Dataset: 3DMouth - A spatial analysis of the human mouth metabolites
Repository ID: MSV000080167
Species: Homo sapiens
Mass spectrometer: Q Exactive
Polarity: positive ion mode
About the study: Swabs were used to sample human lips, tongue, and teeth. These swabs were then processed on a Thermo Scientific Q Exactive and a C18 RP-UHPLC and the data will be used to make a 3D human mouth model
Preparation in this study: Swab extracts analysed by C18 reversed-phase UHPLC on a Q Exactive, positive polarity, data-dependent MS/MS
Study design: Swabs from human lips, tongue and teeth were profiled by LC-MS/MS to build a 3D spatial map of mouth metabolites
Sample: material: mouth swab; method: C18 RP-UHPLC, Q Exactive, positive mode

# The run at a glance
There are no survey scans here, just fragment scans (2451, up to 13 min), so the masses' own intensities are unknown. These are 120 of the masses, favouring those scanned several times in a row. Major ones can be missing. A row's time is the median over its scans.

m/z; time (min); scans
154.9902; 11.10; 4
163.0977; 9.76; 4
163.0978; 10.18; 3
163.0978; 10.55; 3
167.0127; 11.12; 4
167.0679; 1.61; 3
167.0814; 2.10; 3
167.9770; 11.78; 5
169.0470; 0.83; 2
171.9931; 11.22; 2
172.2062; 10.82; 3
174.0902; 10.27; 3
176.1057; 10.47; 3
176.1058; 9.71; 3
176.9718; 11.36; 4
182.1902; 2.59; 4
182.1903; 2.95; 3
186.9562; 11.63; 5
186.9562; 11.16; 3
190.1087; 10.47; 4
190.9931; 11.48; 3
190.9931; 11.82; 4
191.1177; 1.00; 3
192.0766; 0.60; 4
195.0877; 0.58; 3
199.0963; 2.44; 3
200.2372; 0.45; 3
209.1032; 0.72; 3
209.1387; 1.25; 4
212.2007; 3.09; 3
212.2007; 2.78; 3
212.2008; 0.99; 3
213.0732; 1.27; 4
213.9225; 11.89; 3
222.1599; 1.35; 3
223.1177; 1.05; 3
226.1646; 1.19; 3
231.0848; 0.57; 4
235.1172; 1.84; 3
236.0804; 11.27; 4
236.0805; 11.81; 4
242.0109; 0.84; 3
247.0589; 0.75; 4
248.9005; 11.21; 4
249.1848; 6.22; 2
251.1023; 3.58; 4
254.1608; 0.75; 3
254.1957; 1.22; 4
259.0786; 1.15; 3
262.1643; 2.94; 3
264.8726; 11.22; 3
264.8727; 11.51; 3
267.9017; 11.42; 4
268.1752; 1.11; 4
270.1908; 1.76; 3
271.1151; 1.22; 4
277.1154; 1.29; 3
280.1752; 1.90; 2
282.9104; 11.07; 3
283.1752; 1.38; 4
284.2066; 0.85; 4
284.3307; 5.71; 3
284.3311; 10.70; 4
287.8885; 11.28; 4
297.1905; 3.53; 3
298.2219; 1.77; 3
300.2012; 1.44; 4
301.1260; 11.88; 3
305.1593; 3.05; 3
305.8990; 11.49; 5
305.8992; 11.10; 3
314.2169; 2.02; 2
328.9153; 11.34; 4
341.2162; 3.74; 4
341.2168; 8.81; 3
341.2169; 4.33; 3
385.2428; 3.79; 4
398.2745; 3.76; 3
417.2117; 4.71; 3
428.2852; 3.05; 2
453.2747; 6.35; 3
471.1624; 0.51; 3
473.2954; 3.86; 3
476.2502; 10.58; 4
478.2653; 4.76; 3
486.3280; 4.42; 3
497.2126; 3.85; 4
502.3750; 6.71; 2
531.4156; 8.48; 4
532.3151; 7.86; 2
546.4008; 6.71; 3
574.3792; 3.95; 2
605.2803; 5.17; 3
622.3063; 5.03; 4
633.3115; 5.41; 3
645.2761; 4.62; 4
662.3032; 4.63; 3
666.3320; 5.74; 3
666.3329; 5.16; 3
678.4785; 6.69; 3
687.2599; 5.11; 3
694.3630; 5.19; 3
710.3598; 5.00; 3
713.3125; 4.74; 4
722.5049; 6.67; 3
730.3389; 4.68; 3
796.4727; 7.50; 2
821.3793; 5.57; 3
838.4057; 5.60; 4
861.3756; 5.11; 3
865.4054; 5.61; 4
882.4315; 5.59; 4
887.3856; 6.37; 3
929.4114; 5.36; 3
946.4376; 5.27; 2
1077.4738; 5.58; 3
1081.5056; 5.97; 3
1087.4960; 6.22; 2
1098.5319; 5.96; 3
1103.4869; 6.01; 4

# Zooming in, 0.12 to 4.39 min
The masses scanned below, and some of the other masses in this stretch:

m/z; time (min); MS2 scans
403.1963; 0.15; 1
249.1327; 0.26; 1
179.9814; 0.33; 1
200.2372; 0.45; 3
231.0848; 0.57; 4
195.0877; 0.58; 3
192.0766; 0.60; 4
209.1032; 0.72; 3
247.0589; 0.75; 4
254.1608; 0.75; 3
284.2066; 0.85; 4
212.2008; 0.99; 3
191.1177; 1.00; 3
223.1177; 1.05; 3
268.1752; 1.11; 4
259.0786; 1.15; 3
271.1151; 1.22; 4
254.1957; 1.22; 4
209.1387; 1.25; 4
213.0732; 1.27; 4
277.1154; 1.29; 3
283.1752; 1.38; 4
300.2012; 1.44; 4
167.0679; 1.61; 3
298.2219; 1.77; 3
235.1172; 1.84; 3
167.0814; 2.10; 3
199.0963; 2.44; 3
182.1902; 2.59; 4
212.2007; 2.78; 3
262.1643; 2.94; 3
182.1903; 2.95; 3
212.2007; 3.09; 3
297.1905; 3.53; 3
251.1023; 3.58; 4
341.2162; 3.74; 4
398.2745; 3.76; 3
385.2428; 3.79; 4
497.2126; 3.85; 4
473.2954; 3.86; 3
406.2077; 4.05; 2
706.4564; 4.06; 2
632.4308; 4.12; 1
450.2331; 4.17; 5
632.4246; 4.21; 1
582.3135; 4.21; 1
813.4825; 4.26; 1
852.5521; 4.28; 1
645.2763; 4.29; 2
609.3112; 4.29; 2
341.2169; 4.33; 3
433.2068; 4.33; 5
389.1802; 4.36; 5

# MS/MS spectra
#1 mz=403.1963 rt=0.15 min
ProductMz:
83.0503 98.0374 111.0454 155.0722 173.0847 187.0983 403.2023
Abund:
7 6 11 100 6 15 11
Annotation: Small ions: 111.0454 C6H7O2+. Candidate ion formulas, none certain: C20H27N4O5+, score 0.18.

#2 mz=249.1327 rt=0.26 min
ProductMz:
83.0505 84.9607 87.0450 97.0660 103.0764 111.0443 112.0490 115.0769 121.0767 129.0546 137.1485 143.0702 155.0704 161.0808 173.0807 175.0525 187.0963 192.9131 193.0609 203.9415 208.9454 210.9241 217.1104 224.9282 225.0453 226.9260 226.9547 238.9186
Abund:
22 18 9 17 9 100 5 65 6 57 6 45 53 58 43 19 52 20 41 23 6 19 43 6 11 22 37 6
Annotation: Likely formula C11H20O6 ([M+H]+, ion C11H21O6+). (p = 0.90).
Chance of each structure for C11H20O6 [M+H]+: 6-O-[2-(2-hydroxyethoxy)ethyl] 1-O-methyl hexanedioate, COC(=O)CCCCC(=O)OCCOCCO (in silico), p=7% | O=C(O)CCCCCC(=O)OCCOCCO (in silico), p=4% | COCCOC(=O)CCCCC(=O)OCCO (in silico), p=3% | other, p=86%
Fragment ions: m/z 83.0505 C5H7O+ (C6H14O5 lost) | m/z 87.0450 C4H7O2+ (C7H14O4 lost) | m/z 97.0660 C6H9O+ (C5H12O5 lost) | m/z 103.0764 C5H11O2+ (C6H10O4 lost) | m/z 111.0443 C6H7O2+ | m/z 115.0769 C6H11O2+ (C5H10O4 lost) | m/z 129.0546 C6H9O3+ (C5H12O3 lost) | m/z 143.0702 C7H11O3+ (C4H10O3 lost) | m/z 161.0808 C7H13O4+ (C4H8O2 lost) | m/z 173.0807 C8H13O4+ (C3H8O2 lost) | m/z 187.0963 C9H15O4+ (C2H6O2 lost)

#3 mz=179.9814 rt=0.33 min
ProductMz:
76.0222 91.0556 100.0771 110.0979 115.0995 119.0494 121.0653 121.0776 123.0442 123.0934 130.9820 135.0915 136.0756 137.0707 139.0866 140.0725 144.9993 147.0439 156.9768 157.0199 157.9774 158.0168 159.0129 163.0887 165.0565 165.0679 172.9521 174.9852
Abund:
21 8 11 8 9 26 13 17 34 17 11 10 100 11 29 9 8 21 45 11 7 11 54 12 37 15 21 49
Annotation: No annotation.

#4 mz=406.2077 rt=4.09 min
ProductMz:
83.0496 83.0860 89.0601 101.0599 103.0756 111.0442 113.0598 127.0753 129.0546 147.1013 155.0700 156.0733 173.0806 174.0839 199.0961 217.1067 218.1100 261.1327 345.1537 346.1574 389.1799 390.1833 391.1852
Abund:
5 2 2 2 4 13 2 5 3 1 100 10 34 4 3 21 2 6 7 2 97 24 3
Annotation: [M+NH4]+ of C18H28O9; a weak lead is 1,4,7,14,17-pentaoxacyclotricosane-8,13,18,23-tetrone, O=C1CCCCC(=O)OCCOC(=O)CCCCC(=O)OCCOCCO1 or something close to it. (p = 0.53). Class: Carboxylic acids and derivatives.
Chance of each structure for C18H28O9 [M+NH4]+: 1,4,7,14,17-pentaoxacyclotricosane-8,13,18,23-tetrone, O=C1CCCCC(=O)OCCOC(=O)CCCCC(=O)OCCOCCO1, p=38% | other, p=62%
Fragment ions: m/z 83.0496 C5H7O+ | m/z 111.0442 C6H7O2+ | m/z 127.0753 C7H11O2+ | m/z 173.0806 C8H13O4+ | m/z 217.1067 C10H17O5+ (C8H15NO4 lost) | m/z 261.1327 C12H21O6+ (C6H11NO3 lost) | m/z 345.1537 C16H25O8+ (C2H7NO lost) | m/z 389.1799 C18H29O9+ (NH3 lost)

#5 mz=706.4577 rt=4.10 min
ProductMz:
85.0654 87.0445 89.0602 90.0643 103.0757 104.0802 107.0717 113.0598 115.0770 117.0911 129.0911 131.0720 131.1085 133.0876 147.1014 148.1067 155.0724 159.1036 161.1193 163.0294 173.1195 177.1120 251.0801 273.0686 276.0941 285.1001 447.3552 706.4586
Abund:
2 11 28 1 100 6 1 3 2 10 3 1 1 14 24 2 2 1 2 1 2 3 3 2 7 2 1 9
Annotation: Tentative composition C32H68NO15+. (p = 0.78).
Fragment ions: m/z 87.0445 C4H7O2+ | m/z 89.0602 C4H9O2+ | m/z 103.0757 C5H11O2+ | m/z 117.0911 C6H13O2+ | m/z 147.1014 C7H15O3+ | m/z 276.0941 C7H18NO10+ | m/z 706.4586 precursor

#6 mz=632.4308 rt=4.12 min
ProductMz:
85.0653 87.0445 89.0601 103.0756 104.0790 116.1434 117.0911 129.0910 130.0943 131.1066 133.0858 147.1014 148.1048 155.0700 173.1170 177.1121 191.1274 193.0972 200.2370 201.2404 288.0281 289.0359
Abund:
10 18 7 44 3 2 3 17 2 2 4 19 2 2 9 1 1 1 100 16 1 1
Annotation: Small ions: 89.0601 C4H9O2+, 87.0445 C4H7O2+. Candidate ion formulas, none certain: C33H63NO8P+, score 0.15; C40H58NO5+, score 0.11.

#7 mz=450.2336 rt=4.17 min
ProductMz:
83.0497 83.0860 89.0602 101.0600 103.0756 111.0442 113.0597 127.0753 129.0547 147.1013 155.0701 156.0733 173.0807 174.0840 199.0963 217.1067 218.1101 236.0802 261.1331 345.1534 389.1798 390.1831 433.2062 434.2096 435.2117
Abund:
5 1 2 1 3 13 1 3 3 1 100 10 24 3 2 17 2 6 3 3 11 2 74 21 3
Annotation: [M+NH4]+ of C20H32O10, probably 1,4,7,14,17,20-hexaoxacyclohexacosane-8,13,21,26-tetrone, O=C1CCCCC(=O)OCCOCCOC(=O)CCCCC(=O)OCCOCCO1. (p = 0.74). Class: Carboxylic acids and derivatives.
Chance of each structure for C20H32O10 [M+NH4]+: 1,4,7,14,17,20-hexaoxacyclohexacosane-8,13,21,26-tetrone, O=C1CCCCC(=O)OCCOCCOC(=O)CCCCC(=O)OCCOCCO1, p=74% | other, p=26%
Fragment ions: m/z 83.0497 C5H7O+ | m/z 111.0442 C6H7O2+ | m/z 173.0807 C8H13O4+ | m/z 217.1067 C10H17O5+ | m/z 389.1798 C18H29O9+ (C2H7NO lost) | m/z 433.2062 C20H33O10+ (NH3 lost)

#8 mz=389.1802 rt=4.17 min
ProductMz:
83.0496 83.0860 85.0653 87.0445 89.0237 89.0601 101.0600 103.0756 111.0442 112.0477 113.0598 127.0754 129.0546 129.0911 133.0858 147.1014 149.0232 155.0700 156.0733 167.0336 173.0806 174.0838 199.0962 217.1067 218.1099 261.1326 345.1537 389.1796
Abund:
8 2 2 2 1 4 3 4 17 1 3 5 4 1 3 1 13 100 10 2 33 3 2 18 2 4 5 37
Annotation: Tentative composition C18H29O9+. May be an in-source fragment. (p = 0.85).
Fragment ions: m/z 83.0496 C5H7O+ | m/z 103.0756 C5H11O2+ | m/z 111.0442 C6H7O2+ | m/z 127.0754 C7H11O2+ | m/z 129.0546 C6H9O3+ | m/z 149.0232 C8H5O3+ | m/z 173.0806 C8H13O4+ | m/z 217.1067 C10H17O5+ (C8H12O4 lost) | m/z 261.1326 C12H21O6+ (C6H8O3 lost) | m/z 345.1537 C16H25O8+ (C2H4O lost) | m/z 389.1796 precursor

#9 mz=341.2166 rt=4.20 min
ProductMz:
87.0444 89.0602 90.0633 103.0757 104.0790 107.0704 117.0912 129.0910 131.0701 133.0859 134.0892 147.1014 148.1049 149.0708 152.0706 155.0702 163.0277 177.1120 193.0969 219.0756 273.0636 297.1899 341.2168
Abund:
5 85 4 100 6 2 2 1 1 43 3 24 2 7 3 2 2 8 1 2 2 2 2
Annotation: [M+H]+ of C15H32O8; a weak lead is COCCOCCOCCOCCOCCOCCOCCO or something close to it. (p = 0.52). Class: Organooxygen compounds.
Chance of each structure for C15H32O8 [M+H]+: COCCOCCOCCOCCOCCOCCOCCO, p=50% | other, p=50%
Fragment ions: m/z 87.0444 C4H7O2+ | m/z 89.0602 C4H9O2+ | m/z 103.0757 C5H11O2+ | m/z 147.1014 C7H15O3+ (C8H18O5 lost) | m/z 177.1120 C8H17O4+ (C7H16O4 lost) | m/z 341.2168 precursor

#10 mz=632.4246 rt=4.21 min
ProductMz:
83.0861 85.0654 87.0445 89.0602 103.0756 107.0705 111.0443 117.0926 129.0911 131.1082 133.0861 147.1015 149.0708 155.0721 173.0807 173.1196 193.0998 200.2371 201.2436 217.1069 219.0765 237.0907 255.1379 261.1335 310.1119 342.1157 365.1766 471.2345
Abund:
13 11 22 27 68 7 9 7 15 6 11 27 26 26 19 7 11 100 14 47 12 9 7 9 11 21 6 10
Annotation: Tentative composition C29H62NO13+. This scan alone may not settle the call. (p = 0.72).
Fragment ions: m/z 83.0861 C6H11+ | m/z 85.0654 C5H9O+ | m/z 87.0445 C4H7O2+ | m/z 89.0602 C4H9O2+ | m/z 103.0756 C5H11O2+ | m/z 107.0705 C4H11O3+ | m/z 111.0443 C6H7O2+ | m/z 117.0926 C6H13O2+ | m/z 129.0911 C7H13O2+ | m/z 131.1082 C7H15O2+ | m/z 147.1015 C7H15O3+ | m/z 173.0807 C8H13O4+ | m/z 193.0998 C15H13+ | m/z 200.2371 C13H30N+ | m/z 217.1069 C10H17O5+ | m/z 237.0907 C16H13O2+ | m/z 255.1379 C17H19O2+ | m/z 261.1335 C12H21O6+ | m/z 310.1119 C11H20NO9+

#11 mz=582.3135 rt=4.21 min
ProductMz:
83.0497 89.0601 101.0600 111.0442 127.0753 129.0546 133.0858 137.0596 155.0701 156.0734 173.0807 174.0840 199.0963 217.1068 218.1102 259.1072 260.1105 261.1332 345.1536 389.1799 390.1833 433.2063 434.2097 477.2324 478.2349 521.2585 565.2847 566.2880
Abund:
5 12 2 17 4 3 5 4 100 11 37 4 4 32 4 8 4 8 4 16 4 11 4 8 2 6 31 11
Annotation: Tentative composition C26H48NO13+. (p = 0.54).
Fragment ions: m/z 83.0497 C5H7O+ | m/z 89.0601 C4H9O2+ | m/z 111.0442 C6H7O2+ | m/z 137.0596 C8H9O2+ | m/z 173.0807 C8H13O4+ | m/z 199.0963 C10H15O4+ | m/z 217.1068 C10H17O5+ | m/z 261.1332 C12H21O6+ | m/z 389.1799 C18H29O9+ (C8H19NO4 lost) | m/z 433.2063 C20H33O10+ (C6H15NO3 lost) | m/z 477.2324 C22H37O11+ (C4H11NO2 lost) | m/z 521.2585 C24H41O12+ (C2H7NO lost) | m/z 565.2847 C26H45O13+ (NH3 lost)

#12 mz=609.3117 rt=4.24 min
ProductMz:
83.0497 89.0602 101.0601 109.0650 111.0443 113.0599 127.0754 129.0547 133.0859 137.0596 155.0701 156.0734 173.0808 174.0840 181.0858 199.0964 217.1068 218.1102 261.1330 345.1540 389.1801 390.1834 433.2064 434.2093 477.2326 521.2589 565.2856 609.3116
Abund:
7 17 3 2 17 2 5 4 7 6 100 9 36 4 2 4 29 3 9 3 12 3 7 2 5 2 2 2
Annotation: Tentative composition C28H49O14+. (p = 0.85).
Fragment ions: m/z 83.0497 C5H7O+ | m/z 89.0602 C4H9O2+ | m/z 111.0443 C6H7O2+ | m/z 127.0754 C7H11O2+ | m/z 129.0547 C6H9O3+ | m/z 137.0596 C8H9O2+ | m/z 173.0808 C8H13O4+ | m/z 217.1068 C10H17O5+ | m/z 261.1330 C12H21O6+ | m/z 389.1801 C18H29O9+ | m/z 433.2064 C20H33O10+ (C8H16O4 lost) | m/z 477.2326 C22H37O11+ (C6H12O3 lost) | m/z 609.3116 precursor

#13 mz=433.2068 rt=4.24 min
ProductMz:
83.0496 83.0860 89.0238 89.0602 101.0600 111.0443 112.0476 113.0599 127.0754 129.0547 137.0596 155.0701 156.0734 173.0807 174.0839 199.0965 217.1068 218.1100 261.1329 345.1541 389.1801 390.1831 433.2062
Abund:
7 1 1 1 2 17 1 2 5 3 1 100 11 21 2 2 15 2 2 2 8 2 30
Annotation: [M+H]+ of C20H32O10; best candidate, uncertain: 1,4,7,14,17,20-hexaoxacyclohexacosane-8,13,21,26-tetrone, O=C1CCCCC(=O)OCCOCCOC(=O)CCCCC(=O)OCCOCCO1. (p = 0.67). Class: Carboxylic acids and derivatives.
Chance of each structure for C20H32O10 [M+H]+: 1,4,7,14,17,20-hexaoxacyclohexacosane-8,13,21,26-tetrone, O=C1CCCCC(=O)OCCOCCOC(=O)CCCCC(=O)OCCOCCO1, p=67% | other, p=33%
Fragment ions: m/z 83.0496 C5H7O+ | m/z 111.0443 C6H7O2+ | m/z 127.0754 C7H11O2+ | m/z 173.0807 C8H13O4+ | m/z 217.1068 C10H17O5+ | m/z 389.1801 C18H29O9+ (C2H4O lost) | m/z 433.2062 precursor

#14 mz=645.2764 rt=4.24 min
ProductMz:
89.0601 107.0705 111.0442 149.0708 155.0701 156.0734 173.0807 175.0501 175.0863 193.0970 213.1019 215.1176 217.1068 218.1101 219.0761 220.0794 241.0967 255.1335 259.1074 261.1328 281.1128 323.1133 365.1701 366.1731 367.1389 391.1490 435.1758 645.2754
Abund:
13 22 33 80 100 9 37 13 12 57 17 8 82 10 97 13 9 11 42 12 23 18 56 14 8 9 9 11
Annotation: Tentative composition C28H46NaO15+. This ion alone may not settle the call. (p = 0.58).
Fragment ions: m/z 89.0601 C4H9O2+ | m/z 107.0705 C4H11O3+ | m/z 111.0442 C6H7O2+ | m/z 173.0807 C8H13O4+ | m/z 391.1490 C13H27O13+ | m/z 435.1758 C15H31O14+ | m/z 645.2754 precursor

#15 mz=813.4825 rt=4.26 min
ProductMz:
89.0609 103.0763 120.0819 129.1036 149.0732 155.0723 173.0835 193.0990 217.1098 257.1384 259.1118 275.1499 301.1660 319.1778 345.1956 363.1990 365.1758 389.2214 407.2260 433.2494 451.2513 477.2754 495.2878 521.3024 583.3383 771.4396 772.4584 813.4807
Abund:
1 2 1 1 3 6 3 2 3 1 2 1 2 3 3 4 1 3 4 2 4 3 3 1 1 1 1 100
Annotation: Neutral losses: C3H6 to 771.4396. Small ions: 129.1036 C6H13N2O+, 120.0819 C8H10N+, 89.0609 C4H9O2+.

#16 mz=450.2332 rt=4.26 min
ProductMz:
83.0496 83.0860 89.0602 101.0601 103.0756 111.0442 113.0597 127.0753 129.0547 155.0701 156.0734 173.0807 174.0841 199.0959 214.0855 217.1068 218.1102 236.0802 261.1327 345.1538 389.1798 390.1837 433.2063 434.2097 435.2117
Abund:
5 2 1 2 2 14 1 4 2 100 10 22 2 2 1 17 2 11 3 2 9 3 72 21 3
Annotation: [M+NH4]+ of C20H32O10, probably 1,4,7,14,17,20-hexaoxacyclohexacosane-8,13,21,26-tetrone, O=C1CCCCC(=O)OCCOCCOC(=O)CCCCC(=O)OCCOCCO1. (p = 0.74). Class: Carboxylic acids and derivatives.
Chance of each structure for C20H32O10 [M+NH4]+: 1,4,7,14,17,20-hexaoxacyclohexacosane-8,13,21,26-tetrone, O=C1CCCCC(=O)OCCOCCOC(=O)CCCCC(=O)OCCOCCO1, p=74% | other, p=26%
Fragment ions: m/z 83.0496 C5H7O+ | m/z 111.0442 C6H7O2+ | m/z 173.0807 C8H13O4+ | m/z 217.1068 C10H17O5+ | m/z 389.1798 C18H29O9+ (C2H7NO lost) | m/z 433.2063 C20H33O10+ (NH3 lost)

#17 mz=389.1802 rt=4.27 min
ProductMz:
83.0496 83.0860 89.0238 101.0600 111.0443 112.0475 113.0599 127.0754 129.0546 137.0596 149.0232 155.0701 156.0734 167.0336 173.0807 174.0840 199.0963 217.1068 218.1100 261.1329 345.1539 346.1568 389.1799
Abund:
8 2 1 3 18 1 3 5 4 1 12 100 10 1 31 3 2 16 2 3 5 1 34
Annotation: [M+H]+ of C18H28O9; a weak lead is 1,4,7,14,17-pentaoxacyclotricosane-8,13,18,23-tetrone, O=C1CCCCC(=O)OCCOC(=O)CCCCC(=O)OCCOCCO1 or something close to it. (p = 0.52).
Chance of each structure for C18H28O9 [M+H]+: 1,4,7,14,17-pentaoxacyclotricosane-8,13,18,23-tetrone, O=C1CCCCC(=O)OCCOC(=O)CCCCC(=O)OCCOCCO1, p=38% | other, p=62%
Fragment ions: m/z 83.0496 C5H7O+ | m/z 111.0443 C6H7O2+ | m/z 127.0754 C7H11O2+ | m/z 129.0546 C6H9O3+ | m/z 149.0232 C8H5O3+ | m/z 173.0807 C8H13O4+ | m/z 217.1068 C10H17O5+ (C8H12O4 lost) | m/z 345.1539 C16H25O8+ (C2H4O lost) | m/z 389.1799 precursor

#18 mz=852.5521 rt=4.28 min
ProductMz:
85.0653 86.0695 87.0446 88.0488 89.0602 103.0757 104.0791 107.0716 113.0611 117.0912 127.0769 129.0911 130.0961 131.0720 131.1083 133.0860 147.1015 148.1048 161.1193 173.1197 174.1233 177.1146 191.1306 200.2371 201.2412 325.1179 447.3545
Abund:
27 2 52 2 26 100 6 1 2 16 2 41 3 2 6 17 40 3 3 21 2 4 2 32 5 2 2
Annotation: Small ions: 131.1083 C7H15O2+, 89.0602 C4H9O2+, 87.0446 C4H7O2+.

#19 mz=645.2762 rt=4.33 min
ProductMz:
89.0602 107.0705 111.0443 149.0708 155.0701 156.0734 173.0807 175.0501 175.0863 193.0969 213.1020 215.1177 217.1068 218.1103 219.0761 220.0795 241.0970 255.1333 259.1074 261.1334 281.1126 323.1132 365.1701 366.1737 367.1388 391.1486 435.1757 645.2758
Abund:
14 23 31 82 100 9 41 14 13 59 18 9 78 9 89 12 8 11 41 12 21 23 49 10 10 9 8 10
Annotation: Tentative composition C28H46NaO15+. This ion alone may not settle the call. (p = 0.50).
Fragment ions: m/z 89.0602 C4H9O2+ | m/z 107.0705 C4H11O3+ | m/z 111.0443 C6H7O2+ | m/z 173.0807 C8H13O4+ | m/z 391.1486 C13H27O13+ | m/z 435.1757 C15H31O14+ | m/z 645.2758 precursor

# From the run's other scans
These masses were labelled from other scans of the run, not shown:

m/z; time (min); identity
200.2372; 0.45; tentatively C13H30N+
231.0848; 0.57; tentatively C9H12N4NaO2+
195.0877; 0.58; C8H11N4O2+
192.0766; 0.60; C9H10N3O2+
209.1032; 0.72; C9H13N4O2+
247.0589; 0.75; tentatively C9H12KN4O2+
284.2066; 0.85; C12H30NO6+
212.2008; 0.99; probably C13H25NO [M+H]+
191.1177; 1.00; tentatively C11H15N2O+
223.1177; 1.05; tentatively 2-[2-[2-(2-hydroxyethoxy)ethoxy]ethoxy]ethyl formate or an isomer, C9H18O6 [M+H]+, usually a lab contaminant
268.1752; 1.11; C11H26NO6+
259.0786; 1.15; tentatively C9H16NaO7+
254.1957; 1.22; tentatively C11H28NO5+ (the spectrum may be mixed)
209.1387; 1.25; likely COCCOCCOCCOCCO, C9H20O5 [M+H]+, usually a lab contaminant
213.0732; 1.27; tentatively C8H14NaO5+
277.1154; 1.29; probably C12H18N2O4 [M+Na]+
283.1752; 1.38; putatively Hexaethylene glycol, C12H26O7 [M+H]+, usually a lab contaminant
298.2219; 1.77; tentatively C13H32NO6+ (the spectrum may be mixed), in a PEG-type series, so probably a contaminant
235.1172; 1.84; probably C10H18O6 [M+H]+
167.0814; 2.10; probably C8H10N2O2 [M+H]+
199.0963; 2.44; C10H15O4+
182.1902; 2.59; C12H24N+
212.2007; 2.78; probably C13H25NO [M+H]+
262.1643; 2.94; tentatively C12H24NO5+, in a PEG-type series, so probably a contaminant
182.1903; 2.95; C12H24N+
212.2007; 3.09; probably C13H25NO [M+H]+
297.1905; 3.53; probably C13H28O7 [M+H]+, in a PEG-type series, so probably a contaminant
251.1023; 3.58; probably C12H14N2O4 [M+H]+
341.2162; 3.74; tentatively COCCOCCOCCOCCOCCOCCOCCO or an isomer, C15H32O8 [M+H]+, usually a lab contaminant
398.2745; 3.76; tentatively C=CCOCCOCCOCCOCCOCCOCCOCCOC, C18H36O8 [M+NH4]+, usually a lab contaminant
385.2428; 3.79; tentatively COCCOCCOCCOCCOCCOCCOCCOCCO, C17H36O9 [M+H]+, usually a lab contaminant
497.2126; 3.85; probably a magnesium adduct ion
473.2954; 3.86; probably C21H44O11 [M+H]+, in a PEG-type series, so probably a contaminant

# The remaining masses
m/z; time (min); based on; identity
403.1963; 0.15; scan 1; unlabelled
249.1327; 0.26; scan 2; probably C11H20O6 [M+H]+
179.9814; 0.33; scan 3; unlabelled
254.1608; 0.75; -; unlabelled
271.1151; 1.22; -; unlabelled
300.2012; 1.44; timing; probably [M+NH4]+ of the molecule that gives 283.1752 (putatively Hexaethylene glycol), usually a lab contaminant
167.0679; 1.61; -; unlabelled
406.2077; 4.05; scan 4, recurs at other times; tentatively 1,4,7,14,17-pentaoxacyclotricosane-8,13,18,23-tetrone or an isomer, C18H28O9 [M+NH4]+, usually a lab contaminant (perhaps background, or a peak's tail)
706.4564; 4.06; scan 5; tentatively C32H68NO15+, in a PEG-type series, so probably a contaminant
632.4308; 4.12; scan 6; unlabelled
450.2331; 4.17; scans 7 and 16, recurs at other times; likely 1,4,7,14,17,20-hexaoxacyclohexacosane-8,13,21,26-tetrone, C20H32O10 [M+NH4]+, usually a lab contaminant (perhaps background, or a peak's tail)
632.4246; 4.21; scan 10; tentatively C29H62NO13+, in a PEG-type series, so probably a contaminant
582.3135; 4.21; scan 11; tentatively C26H48NO13+, in a PEG-type series, so probably a contaminant
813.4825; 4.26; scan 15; unlabelled
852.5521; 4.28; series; likely a PEG-type polymer or detergent, one of a series with steps of C2H4O
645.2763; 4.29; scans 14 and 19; tentatively C28H46NaO15+
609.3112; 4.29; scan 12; tentatively C28H49O14+, in a PEG-type series, so probably a contaminant
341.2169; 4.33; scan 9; tentatively COCCOCCOCCOCCOCCOCCOCCO or an isomer, C15H32O8 [M+H]+, usually a lab contaminant
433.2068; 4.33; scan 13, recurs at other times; tentatively 1,4,7,14,17,20-hexaoxacyclohexacosane-8,13,21,26-tetrone, C20H32O10 [M+H]+, usually a lab contaminant (perhaps background, or a peak's tail)
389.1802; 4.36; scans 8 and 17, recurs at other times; tentatively 1,4,7,14,17-pentaoxacyclotricosane-8,13,18,23-tetrone or an isomer, C18H28O9 [M+H]+, usually a lab contaminant (perhaps background, or a peak's tail)

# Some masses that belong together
- At 1.38 min, 2 masses probably come from one molecule, putatively Hexaethylene glycol (C12H26O7), usually a lab contaminant: 283.1752 [M+H]+ and 300.2012 [M+NH4]+.